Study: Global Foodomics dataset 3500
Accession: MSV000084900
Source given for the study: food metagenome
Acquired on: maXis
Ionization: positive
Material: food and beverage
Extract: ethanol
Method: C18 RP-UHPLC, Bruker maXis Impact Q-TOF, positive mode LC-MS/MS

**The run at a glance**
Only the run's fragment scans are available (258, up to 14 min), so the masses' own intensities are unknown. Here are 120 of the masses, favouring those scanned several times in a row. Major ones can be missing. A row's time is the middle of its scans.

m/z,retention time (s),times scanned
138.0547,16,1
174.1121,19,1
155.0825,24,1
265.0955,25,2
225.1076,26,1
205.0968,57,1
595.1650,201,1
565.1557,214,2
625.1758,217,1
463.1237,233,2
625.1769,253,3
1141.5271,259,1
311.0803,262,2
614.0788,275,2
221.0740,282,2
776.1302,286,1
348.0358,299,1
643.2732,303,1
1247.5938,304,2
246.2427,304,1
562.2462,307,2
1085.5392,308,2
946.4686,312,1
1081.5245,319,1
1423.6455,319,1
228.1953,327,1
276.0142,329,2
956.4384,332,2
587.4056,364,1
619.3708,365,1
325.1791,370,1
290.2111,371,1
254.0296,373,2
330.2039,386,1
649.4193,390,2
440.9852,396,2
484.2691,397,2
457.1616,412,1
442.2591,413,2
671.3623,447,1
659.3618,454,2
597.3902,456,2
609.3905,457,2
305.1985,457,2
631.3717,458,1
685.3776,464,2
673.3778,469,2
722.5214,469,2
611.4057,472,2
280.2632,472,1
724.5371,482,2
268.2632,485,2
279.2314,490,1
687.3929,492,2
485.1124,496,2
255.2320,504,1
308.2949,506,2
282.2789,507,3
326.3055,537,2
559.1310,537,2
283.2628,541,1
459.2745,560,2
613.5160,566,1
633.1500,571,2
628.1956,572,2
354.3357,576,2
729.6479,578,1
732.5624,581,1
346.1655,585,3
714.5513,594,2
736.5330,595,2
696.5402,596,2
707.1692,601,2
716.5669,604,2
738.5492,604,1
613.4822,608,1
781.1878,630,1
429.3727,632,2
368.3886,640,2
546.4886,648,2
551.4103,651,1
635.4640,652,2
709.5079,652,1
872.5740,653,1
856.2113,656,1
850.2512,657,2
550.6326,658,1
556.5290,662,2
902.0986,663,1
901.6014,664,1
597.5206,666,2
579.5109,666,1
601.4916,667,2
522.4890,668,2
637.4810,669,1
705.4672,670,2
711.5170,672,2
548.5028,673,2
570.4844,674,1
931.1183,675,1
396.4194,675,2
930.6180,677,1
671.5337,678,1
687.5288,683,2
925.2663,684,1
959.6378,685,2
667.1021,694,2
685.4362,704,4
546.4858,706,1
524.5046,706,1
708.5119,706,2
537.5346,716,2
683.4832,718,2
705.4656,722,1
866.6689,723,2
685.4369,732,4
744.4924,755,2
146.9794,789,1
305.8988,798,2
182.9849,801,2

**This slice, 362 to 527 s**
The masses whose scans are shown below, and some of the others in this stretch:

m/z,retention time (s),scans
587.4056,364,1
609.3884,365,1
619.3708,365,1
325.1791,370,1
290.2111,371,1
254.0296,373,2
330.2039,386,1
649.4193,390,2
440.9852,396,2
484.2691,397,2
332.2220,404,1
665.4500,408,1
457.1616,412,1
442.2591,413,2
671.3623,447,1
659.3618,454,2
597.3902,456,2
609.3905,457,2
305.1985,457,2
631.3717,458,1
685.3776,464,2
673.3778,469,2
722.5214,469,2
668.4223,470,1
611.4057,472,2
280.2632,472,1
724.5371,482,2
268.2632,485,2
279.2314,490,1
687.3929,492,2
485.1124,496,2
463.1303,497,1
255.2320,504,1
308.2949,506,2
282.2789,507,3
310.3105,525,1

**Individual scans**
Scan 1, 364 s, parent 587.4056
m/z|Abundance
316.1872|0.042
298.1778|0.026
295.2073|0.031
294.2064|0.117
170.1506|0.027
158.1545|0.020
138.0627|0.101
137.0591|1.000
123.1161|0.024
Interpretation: The ion is C34H55N2O6+. Confidence 1.00. Likely class: Phenols.
Peak assignments:
- 294.2064: C17H28NO3+
- 137.0591: C8H9O2+

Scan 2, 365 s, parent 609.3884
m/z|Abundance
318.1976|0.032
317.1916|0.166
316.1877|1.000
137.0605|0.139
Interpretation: The ion is C34H54N2NaO6+. This ion alone may not settle the call. Confidence 0.98.
Peak assignments:
- 316.1877: C17H27NNaO3+
- 137.0605: C8H9O2+

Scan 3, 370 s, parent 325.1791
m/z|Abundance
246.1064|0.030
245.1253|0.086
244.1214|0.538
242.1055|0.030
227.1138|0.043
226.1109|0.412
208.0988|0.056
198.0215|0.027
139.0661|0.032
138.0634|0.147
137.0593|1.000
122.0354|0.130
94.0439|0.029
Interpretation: Ranked ion formulas (unconfirmed): C16H26ClN4O+ 0.15.

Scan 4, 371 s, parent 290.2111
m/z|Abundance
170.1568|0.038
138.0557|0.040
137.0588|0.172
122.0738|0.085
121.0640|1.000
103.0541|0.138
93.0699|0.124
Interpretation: The ion is C18H28NO2+. Confidence 0.98.
Peak assignments:
- 137.0588: C8H9O2+ (loss of C10H19N)
- 121.0640: C8H9O+ (loss of C10H19NO)
- 103.0541: C8H7+ (loss of C10H21NO2)
- 93.0699: C7H9+ (loss of C11H19NO2)

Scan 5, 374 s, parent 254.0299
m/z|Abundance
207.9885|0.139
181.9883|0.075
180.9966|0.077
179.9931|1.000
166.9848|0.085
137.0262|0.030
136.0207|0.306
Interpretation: [M+H]+ of C11H11NO2S2, probably ethyl 2-(1,3-benzothiazol-2-ylsulfanyl)acetate, CCOC(=O)CSc1nc2ccccc2s1. Confidence 0.74.
Structure candidates for C11H11NO2S2 [M+H]+, most likely first:
- ethyl 2-(1,3-benzothiazol-2-ylsulfanyl)acetate, CCOC(=O)CSc1nc2ccccc2s1, p=0.74
- other, p=0.26
Peak assignments:
- 207.9885: C9H6NOS2+ (loss of C2H6O)
- 179.9931: C8H6NS2+ (loss of C3H6O2)
- 136.0207: C7H6NS+ (loss of C4H6O2S)

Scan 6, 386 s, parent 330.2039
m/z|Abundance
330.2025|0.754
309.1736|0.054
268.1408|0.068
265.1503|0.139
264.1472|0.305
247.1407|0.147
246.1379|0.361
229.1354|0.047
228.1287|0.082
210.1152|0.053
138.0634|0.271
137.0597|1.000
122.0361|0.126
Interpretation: [M+Na]+ of C18H29NO3; best candidate, uncertain: Dihydrocapsaicin, COc1cc(CNC(=O)CCCCCCC(C)C)ccc1O. Confidence 0.59.
Structure candidates for C18H29NO3 [M+Na]+, most likely first:
- Dihydrocapsaicin, COc1cc(CNC(=O)CCCCCCC(C)C)ccc1O, p=0.59
- n-vanillyldecanamide, CCCCCCCCCC(=O)NCc1ccc(O)c(OC)c1, p=0.13
- N-[(4-hydroxy-3-methoxyphenyl)methyl]-7-methylnonanamide, CCC(C)CCCCCC(=O)NCc1ccc(O)c(OC)c1, p=0.04
- other, p=0.24
Peak assignments:
- 330.2025: precursor
- 137.0597: C8H9O2+ (loss of C10H20NNaO)
- 122.0361: C7H6O2+•

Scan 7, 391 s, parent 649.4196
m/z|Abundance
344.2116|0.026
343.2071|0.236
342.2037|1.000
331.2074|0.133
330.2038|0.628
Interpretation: Likely formula C37H58N2O6 ([M+Na]+, ion C37H58N2NaO6+). This ion alone may not settle the call. Confidence 0.78.
Peak assignments:
- 342.2037: C19H29NNaO3+
- 330.2038: C18H29NNaO3+

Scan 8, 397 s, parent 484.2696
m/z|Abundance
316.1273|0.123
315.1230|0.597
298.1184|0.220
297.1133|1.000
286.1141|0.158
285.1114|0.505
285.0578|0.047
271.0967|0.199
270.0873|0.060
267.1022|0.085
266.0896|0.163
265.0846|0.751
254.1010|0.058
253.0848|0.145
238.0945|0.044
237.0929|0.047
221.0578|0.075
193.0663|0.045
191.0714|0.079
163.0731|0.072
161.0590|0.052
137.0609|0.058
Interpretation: Tentative composition C28H38NO6+. Confidence 0.67.
Peak assignments:
- 315.1230: C18H19O5+ (loss of C10H19NO)
- 297.1133: C18H17O4+ (loss of C10H21NO2)
- 285.1114: C17H17O4+ (loss of C11H21NO2)
- 271.0967: C16H15O4+
- 267.1022: C17H15O3+
- 265.0846: C17H13O3+
- 254.1010: C12H16NO5+
- 253.0848: C16H13O3+
- 191.0714: C11H11O3+
- 161.0590: C10H9O2+

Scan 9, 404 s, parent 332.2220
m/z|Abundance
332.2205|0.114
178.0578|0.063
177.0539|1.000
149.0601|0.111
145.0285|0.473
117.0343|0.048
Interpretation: The ion is C20H30NO3+. Confidence 0.96. Likely class: Cinnamic acids and derivatives.
Peak assignments:
- 332.2205: precursor
- 177.0539: C10H9O3+ (loss of C10H21N)
- 149.0601: C9H9O2+ (loss of C11H21NO)
- 145.0285: C9H5O2+ (loss of C11H25NO)
- 117.0343: C8H5O+

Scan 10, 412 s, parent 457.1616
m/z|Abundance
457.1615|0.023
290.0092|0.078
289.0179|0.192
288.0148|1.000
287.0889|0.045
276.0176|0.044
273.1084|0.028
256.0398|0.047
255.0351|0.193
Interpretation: No annotation.

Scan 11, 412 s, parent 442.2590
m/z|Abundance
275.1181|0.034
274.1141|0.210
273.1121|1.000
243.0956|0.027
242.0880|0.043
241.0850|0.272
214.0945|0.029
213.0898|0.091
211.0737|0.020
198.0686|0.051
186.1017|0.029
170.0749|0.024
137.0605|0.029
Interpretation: Tentative composition C26H36NO5+. Confidence 0.71.
Peak assignments:
- 273.1121: C16H17O4+ (loss of C10H19NO)
- 241.0850: C15H13O3+
- 213.0898: C14H13O2+

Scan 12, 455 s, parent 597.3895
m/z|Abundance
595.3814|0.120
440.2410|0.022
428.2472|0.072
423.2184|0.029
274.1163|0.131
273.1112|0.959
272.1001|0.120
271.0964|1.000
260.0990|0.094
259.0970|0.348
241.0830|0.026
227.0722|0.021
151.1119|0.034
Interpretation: Likely formula C35H52N2O6 ([M+H]+, ion C35H53N2O6+). Confidence 0.94.
Structure candidates for C35H52N2O6 [M+H]+, most likely first:
- COc1cc(CNC(=O)CCCCC=CC(C)C)cc(-c2cc(CNC(=O)CCCCCC(C)C)cc(OC)c2O)c1O (in silico), p=0.23
- other, p=0.77
Peak assignments:
- 273.1112: C16H17O4+
- 271.0964: C16H15O4+
- 259.0970: C15H15O4+

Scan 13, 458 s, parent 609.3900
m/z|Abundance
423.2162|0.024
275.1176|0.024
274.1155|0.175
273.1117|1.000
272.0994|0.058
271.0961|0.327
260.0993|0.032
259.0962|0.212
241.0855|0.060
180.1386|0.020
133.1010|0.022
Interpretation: [M+H]+ of C36H52N2O6; best candidate, uncertain: COc1cc(CNC(=O)CCCCC=CC(C)C)cc(-c2cc(CNC(=O)CCCCC=CC(C)C)cc(OC)c2O)c1O. Confidence 0.54.
Structure candidates for C36H52N2O6 [M+H]+, most likely first:
- COc1cc(CNC(=O)CCCCC=CC(C)C)cc(-c2cc(CNC(=O)CCCCC=CC(C)C)cc(OC)c2O)c1O, p=0.54
- COc1c(O)ccc(CNC(=O)CCCCC=CC(C)C)c1-c1c(CNC(=O)CCCCC=CC(C)C)ccc(O)c1OC, p=0.06
- COc1cc(CNC(=O)CCCCC=CC(C)C)cc(-c2c(CNC(=O)CCCCC=CC(C)C)ccc(O)c2OC)c1O, p=0.06
- COc1cc(CNC(=O)CCCCC=CC(C)C)ccc1Oc1cc(CNC(=O)CCCCC=CC(C)C)cc(OC)c1O, p=0.05
- other, p=0.29
Peak assignments:
- 273.1117: C16H17O4+
- 271.0961: C16H15O4+
- 259.0962: C15H15O4+
- 241.0855: C15H13O3+

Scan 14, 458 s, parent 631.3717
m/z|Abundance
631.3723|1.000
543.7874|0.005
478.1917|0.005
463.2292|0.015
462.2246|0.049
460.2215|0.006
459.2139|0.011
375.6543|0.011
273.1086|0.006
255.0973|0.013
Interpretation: Comes out with scan 13, and together they fit one molecule, C36H52N2O6, as [M+H]+ there and [M+Na]+ here. That would make the ion C36H52N2NaO6+.
Structure candidates for C36H52N2O6 [M+Na]+, most likely first:
- COc1cc(CNC(=O)CCCCC=CC(C)C)cc(-c2cc(CNC(=O)CCCCC=CC(C)C)cc(OC)c2O)c1O, p=0.44
- COc1cc(CNC(=O)CCCCC=CC(C)C)ccc1Oc1cc(CNC(=O)CCCCC=CC(C)C)cc(OC)c1O, p=0.13
- COc1cc(CNC(=O)CCCCC=CC(C)C)cc(-c2c(CNC(=O)CCCCC=CC(C)C)ccc(O)c2OC)c1O, p=0.08
- COc1c(O)ccc(CNC(=O)CCCCC=CC(C)C)c1-c1c(CNC(=O)CCCCCC=C(C)C)ccc(O)c1OC, p=0.06
- other, p=0.29
Peak assignments:
- 631.3723: precursor
- 460.2215: C27H33NaO5+•
- 459.2139: C27H32NaO5+ (loss of C9H20N2O)
- 255.0973: C11H15N2O5+

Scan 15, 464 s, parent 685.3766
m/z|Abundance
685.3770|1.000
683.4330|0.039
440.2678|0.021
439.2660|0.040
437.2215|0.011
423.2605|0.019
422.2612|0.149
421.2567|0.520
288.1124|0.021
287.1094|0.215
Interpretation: Tentative composition C33H58NaO13+. Confidence 0.72.
Peak assignments:
- 685.3770: precursor
- 439.2660: C22H40NaO7+
- 287.1094: C11H20NaO7+

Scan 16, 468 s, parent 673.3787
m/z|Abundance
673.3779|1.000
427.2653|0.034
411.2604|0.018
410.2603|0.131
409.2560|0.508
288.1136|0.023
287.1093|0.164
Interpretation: Likely formula C32H58O13 ([M+Na]+, ion C32H58NaO13+). Confidence 0.76.
Peak assignments:
- 673.3779: precursor
- 427.2653: C21H40NaO7+
- 287.1093: C11H20NaO7+

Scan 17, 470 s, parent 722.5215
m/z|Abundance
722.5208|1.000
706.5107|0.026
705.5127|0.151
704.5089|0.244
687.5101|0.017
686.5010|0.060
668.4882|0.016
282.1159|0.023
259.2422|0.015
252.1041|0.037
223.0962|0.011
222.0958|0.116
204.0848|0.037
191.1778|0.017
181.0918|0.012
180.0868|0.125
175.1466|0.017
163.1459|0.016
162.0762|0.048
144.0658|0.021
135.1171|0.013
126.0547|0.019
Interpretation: Likely formula C41H71NO9 ([M+H]+, ion C41H72NO9+). Confidence 0.75.
Structure candidates for C41H71NO9 [M+H]+, most likely first:
- CC(CC(O)C(O)C(O)C(O)COC1C(N)C(O)C(O)C1(O)CO)C1CCC2(C)C1CCC1(C)C2CCC2C3(C)CCCC(C)(C)C3C=CC21C (in silico), p=0.17
- other, p=0.83
Peak assignments:
- 722.5208: precursor
- 704.5089: C41H70NO8+ (loss of H2O)
- 686.5010: C41H68NO7+ (loss of 2 H2O)
- 668.4882: C41H66NO6+ (loss of 3 H2O)
- 259.2422: C19H31+
- 222.0958: C8H16NO6+
- 180.0868: C6H14NO5+
- 162.0762: C6H12NO4+
- 144.0658: C6H10NO3+
- 135.1171: C10H15+
- 126.0547: C6H8NO2+

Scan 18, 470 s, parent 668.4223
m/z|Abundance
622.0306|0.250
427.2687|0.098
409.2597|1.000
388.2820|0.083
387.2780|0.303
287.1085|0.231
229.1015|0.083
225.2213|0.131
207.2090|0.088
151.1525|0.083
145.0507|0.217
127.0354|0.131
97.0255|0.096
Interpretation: Comes out with scan 16, and together they fit one molecule, C32H58O13, as [M+Na]+ there and [M+NH4]+ here. The ion is then C32H62NO13+.

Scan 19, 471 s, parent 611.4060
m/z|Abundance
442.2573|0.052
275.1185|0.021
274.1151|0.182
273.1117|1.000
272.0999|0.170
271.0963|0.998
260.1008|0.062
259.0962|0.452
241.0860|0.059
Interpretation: [M+H]+ of C36H54N2O6, probably 6'',7''-dihydro-5',5'''-dicapsaicin, COc1cc(CNC(=O)CCCCC=CC(C)C)cc(-c2cc(CNC(=O)CCCCCCC(C)C)cc(OC)c2O)c1O. Confidence 0.72. Likely class: Benzene and substituted derivatives.
Structure candidates for C36H54N2O6 [M+H]+, most likely first:
- 6'',7''-dihydro-5',5'''-dicapsaicin, COc1cc(CNC(=O)CCCCC=CC(C)C)cc(-c2cc(CNC(=O)CCCCCCC(C)C)cc(OC)c2O)c1O, p=0.72
- other, p=0.28
Peak assignments:
- 442.2573: C26H36NO5+ (loss of C10H19NO)
- 273.1117: C16H17O4+
- 271.0963: C16H15O4+
- 259.0962: C15H15O4+
- 241.0860: C15H13O3+

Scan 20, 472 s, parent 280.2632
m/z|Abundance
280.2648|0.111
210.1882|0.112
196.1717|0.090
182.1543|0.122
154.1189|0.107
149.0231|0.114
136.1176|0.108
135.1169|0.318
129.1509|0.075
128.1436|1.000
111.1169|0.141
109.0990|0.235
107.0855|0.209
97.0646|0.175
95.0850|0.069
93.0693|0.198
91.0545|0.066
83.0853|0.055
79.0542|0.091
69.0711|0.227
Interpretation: Likely formula C18H33NO ([M+H]+, ion C18H34NO+). Confidence 0.80.
Peak assignments:
- 280.2648: precursor
- 182.1543: C11H20NO+ (loss of C7H14)
- 135.1169: C10H15+ (loss of C8H19NO)
- 128.1436: C8H18N+ (loss of C10H16O)
- 111.1169: C8H15+ (loss of C10H19NO)
- 107.0855: C8H11+ (loss of C10H23NO)
- 97.0646: C6H9O+ (loss of C12H25N)
- 95.0850: C7H11+ (loss of C11H23NO)
- 93.0693: C7H9+ (loss of C11H25NO)
- 91.0545: C7H7+
- 83.0853: C6H11+ (loss of C12H23NO)
- 79.0542: C6H7+

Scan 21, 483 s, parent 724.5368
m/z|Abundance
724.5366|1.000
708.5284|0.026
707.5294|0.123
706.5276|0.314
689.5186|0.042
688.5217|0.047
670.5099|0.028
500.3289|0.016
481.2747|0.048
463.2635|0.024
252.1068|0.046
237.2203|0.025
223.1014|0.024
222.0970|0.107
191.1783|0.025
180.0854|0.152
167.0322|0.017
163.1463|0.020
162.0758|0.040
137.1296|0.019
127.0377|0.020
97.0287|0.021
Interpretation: Tentative composition C41H74NO9+. Confidence 0.67. Likely class: Prenol lipids.
Structure candidates for C41H73NO9 [M+H]+, most likely first:
- Bacteriohopanepentol ether, CC(CC(O)C(O)C(O)C(O)COC1C(N)C(O)C(O)C1(O)CO)C1CCC2(C)C1CCC1(C)C2CCC2C3(C)CCCC(C)(C)C3CCC21C, p=0.20
- other, p=0.80
Peak assignments:
- 724.5366: precursor
- 706.5276: C41H72NO8+ (loss of H2O)
- 689.5186: C41H71NO7+•
- 252.1068: C9H18NO7+
- 237.2203: C16H29O+
- 222.0970: C8H16NO6+
- 191.1783: C14H23+
- 162.0758: C6H12NO4+
- 97.0287: C5H5O2+

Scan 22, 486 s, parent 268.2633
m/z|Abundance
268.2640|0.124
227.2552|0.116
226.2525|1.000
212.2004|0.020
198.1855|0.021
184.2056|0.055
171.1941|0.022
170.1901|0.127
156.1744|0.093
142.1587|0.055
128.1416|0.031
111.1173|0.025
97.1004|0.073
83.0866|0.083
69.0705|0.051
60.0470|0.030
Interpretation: The ion is C17H34NO+. Confidence 0.98.
Structure candidates for C17H33NO [M+H]+, most likely first:
- CCCCC=CCCCCCCCCCNC(C)=O (in silico), p=0.10
- other, p=0.90
Peak assignments:
- 268.2640: precursor
- 226.2525: C15H32N+ (loss of C2H2O)
- 184.2056: C12H26N+ (loss of C5H8O)
- 170.1901: C11H24N+ (loss of C6H10O)
- 156.1744: C10H22N+ (loss of C7H12O)
- 142.1587: C9H20N+ (loss of C8H14O)
- 97.1004: C7H13+ (loss of C10H21NO)
- 69.0705: C5H9+ (loss of C12H25NO)

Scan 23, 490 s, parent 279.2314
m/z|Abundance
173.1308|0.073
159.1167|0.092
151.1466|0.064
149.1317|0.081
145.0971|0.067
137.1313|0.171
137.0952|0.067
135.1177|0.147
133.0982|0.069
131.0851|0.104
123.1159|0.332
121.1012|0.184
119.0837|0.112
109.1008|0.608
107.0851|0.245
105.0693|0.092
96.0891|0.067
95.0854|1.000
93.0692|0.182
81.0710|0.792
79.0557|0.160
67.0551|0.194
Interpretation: Likely the lipid FA 18:3 (C18H30O2, [M+H]+). Confidence 0.81.
Peak assignments:
- 149.1317: C11H17+ (loss of C7H14O2)
- 137.0952: C9H13O+ (loss of C9H18O)
- 135.1177: C10H15+ (loss of C8H16O2)
- 131.0851: C10H11+
- 123.1159: C9H15+ (loss of C9H16O2)
- 121.1012: C9H13+ (loss of C9H18O2)
- 109.1008: C8H13+ (loss of C10H18O2)
- 107.0851: C8H11+ (loss of C10H20O2)
- 105.0693: C8H9+ (loss of C10H22O2)
- 95.0854: C7H11+ (loss of C11H20O2)
- 93.0692: C7H9+ (loss of C11H22O2)
- 67.0551: C5H7+

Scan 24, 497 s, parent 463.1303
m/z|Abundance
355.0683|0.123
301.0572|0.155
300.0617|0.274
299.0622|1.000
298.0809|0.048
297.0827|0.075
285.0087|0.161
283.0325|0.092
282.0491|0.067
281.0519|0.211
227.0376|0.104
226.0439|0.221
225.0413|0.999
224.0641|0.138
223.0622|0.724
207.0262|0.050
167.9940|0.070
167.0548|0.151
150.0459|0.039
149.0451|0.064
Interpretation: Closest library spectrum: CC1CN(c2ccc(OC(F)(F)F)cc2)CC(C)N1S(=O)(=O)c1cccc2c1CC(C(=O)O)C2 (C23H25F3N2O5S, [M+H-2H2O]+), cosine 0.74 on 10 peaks; too weak to name it.

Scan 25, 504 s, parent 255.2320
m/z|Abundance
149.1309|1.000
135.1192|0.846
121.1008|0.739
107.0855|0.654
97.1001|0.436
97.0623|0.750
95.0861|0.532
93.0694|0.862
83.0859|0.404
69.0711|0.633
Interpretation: The ion is C16H31O2+. A better scan would help confirm this.

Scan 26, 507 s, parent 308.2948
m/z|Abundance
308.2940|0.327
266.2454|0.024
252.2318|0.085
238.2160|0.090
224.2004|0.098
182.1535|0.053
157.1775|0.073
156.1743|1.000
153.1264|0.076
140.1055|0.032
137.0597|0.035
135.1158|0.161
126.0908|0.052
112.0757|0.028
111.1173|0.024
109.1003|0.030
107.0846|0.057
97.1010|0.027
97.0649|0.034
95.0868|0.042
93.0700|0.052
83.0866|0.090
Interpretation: Likely formula C20H37NO ([M+H]+, ion C20H38NO+). Confidence 0.84.
Structure candidates for C20H37NO [M+H]+, most likely first:
- C=CCCCCCCCCNC(=O)CCCCCCCC=C (in silico), p=0.17
- 8-methyl-N-[(E)-8-methylnon-6-enyl]non-6-enamide, CC(C)C=CCCCCCNC(=O)CCCCC=CC(C)C, p=0.06
- other, p=0.77
Peak assignments:
- 308.2940: precursor
- 252.2318: C16H30NO+ (loss of C4H8)
- 238.2160: C15H28NO+ (loss of C5H10)
- 224.2004: C14H26NO+ (loss of C6H12)
- 182.1535: C11H20NO+ (loss of C9H18)
- 156.1743: C10H22N+ (loss of C10H16O)
- 153.1264: C10H17O+ (loss of C10H21N)
- 135.1158: C10H15+ (loss of C10H23NO)
- 126.0908: C7H12NO+ (loss of C13H26)
- 107.0846: C8H11+
- 93.0700: C7H9+

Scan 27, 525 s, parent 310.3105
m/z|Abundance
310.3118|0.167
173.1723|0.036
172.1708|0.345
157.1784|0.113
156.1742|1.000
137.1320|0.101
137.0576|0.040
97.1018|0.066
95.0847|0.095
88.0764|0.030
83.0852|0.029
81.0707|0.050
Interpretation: Tentative composition C20H40NO+. Confidence 0.77.
Peak assignments:
- 310.3118: precursor
- 156.1742: C10H22N+ (loss of C10H18O)
- 137.1320: C10H17+ (loss of C10H23NO)
- 97.1018: C7H13+
- 95.0847: C7H11+
- 81.0707: C6H9+

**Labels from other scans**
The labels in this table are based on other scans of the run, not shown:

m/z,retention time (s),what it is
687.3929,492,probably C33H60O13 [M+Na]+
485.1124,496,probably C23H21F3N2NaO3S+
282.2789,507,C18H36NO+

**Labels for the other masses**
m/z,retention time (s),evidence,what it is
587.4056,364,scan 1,C34H55N2O6+
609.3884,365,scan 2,probably C34H54N2NaO6+
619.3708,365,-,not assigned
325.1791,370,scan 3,not assigned
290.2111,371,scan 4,C18H28NO2+
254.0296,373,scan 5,"likely ethyl 2-(1,3-benzothiazol-2-ylsulfanyl)acetate, C11H11NO2S2 [M+H]+"
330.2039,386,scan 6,"tentatively Dihydrocapsaicin, C18H29NO3 [M+Na]+"
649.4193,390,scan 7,probably C37H58N2O6 [M+Na]+
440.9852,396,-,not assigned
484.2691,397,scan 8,tentatively C28H38NO6+
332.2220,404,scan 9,C20H30NO3+
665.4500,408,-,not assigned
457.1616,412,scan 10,not assigned
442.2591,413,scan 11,tentatively C26H36NO5+
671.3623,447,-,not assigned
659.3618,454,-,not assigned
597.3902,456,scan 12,probably C35H52N2O6 [M+H]+
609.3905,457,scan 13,"tentatively COc1cc(CNC(=O)CCCCC=CC(C)C)cc(-c2cc(CNC(=O)CCCCC=CC(C)C)cc(OC)c2O)c1O, C36H52N2O6 [M+H]+"
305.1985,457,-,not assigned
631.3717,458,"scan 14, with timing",probably [M+Na]+ of the molecule that gives 609.3905 (C36H52N2O6)
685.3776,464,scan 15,tentatively C33H58NaO13+
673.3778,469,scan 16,probably C32H58O13 [M+Na]+
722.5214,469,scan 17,probably C41H71NO9 [M+H]+
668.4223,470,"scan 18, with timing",probably [M+NH4]+ of the molecule that gives 673.3778 (C32H58O13)
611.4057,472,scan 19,"likely 6'',7''-dihydro-5',5'''-dicapsaicin, C36H54N2O6 [M+H]+"
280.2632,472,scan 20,probably C18H33NO [M+H]+
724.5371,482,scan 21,tentatively C41H74NO9+
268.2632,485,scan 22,C17H34NO+
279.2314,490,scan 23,"likely FA 18:3, C18H30O2 [M+H]+"
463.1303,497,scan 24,not assigned
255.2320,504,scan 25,probably C16H31O2+
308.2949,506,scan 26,probably C20H37NO [M+H]+
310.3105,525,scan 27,tentatively C20H40NO+

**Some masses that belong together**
- At 457 s, 2 masses probably come from one molecule, tentatively COc1cc(CNC(=O)CCCCC=CC(C)C)cc(-c2cc(CNC(=O)CCCCC=CC(C)C)cc(OC)c2O)c1O (C36H52N2O6): 609.3905 [M+H]+ and 631.3717 [M+Na]+.
- At 469 s, 2 masses probably come from one molecule, C32H58O13: 673.3778 [M+Na]+ and 668.4223 [M+NH4]+.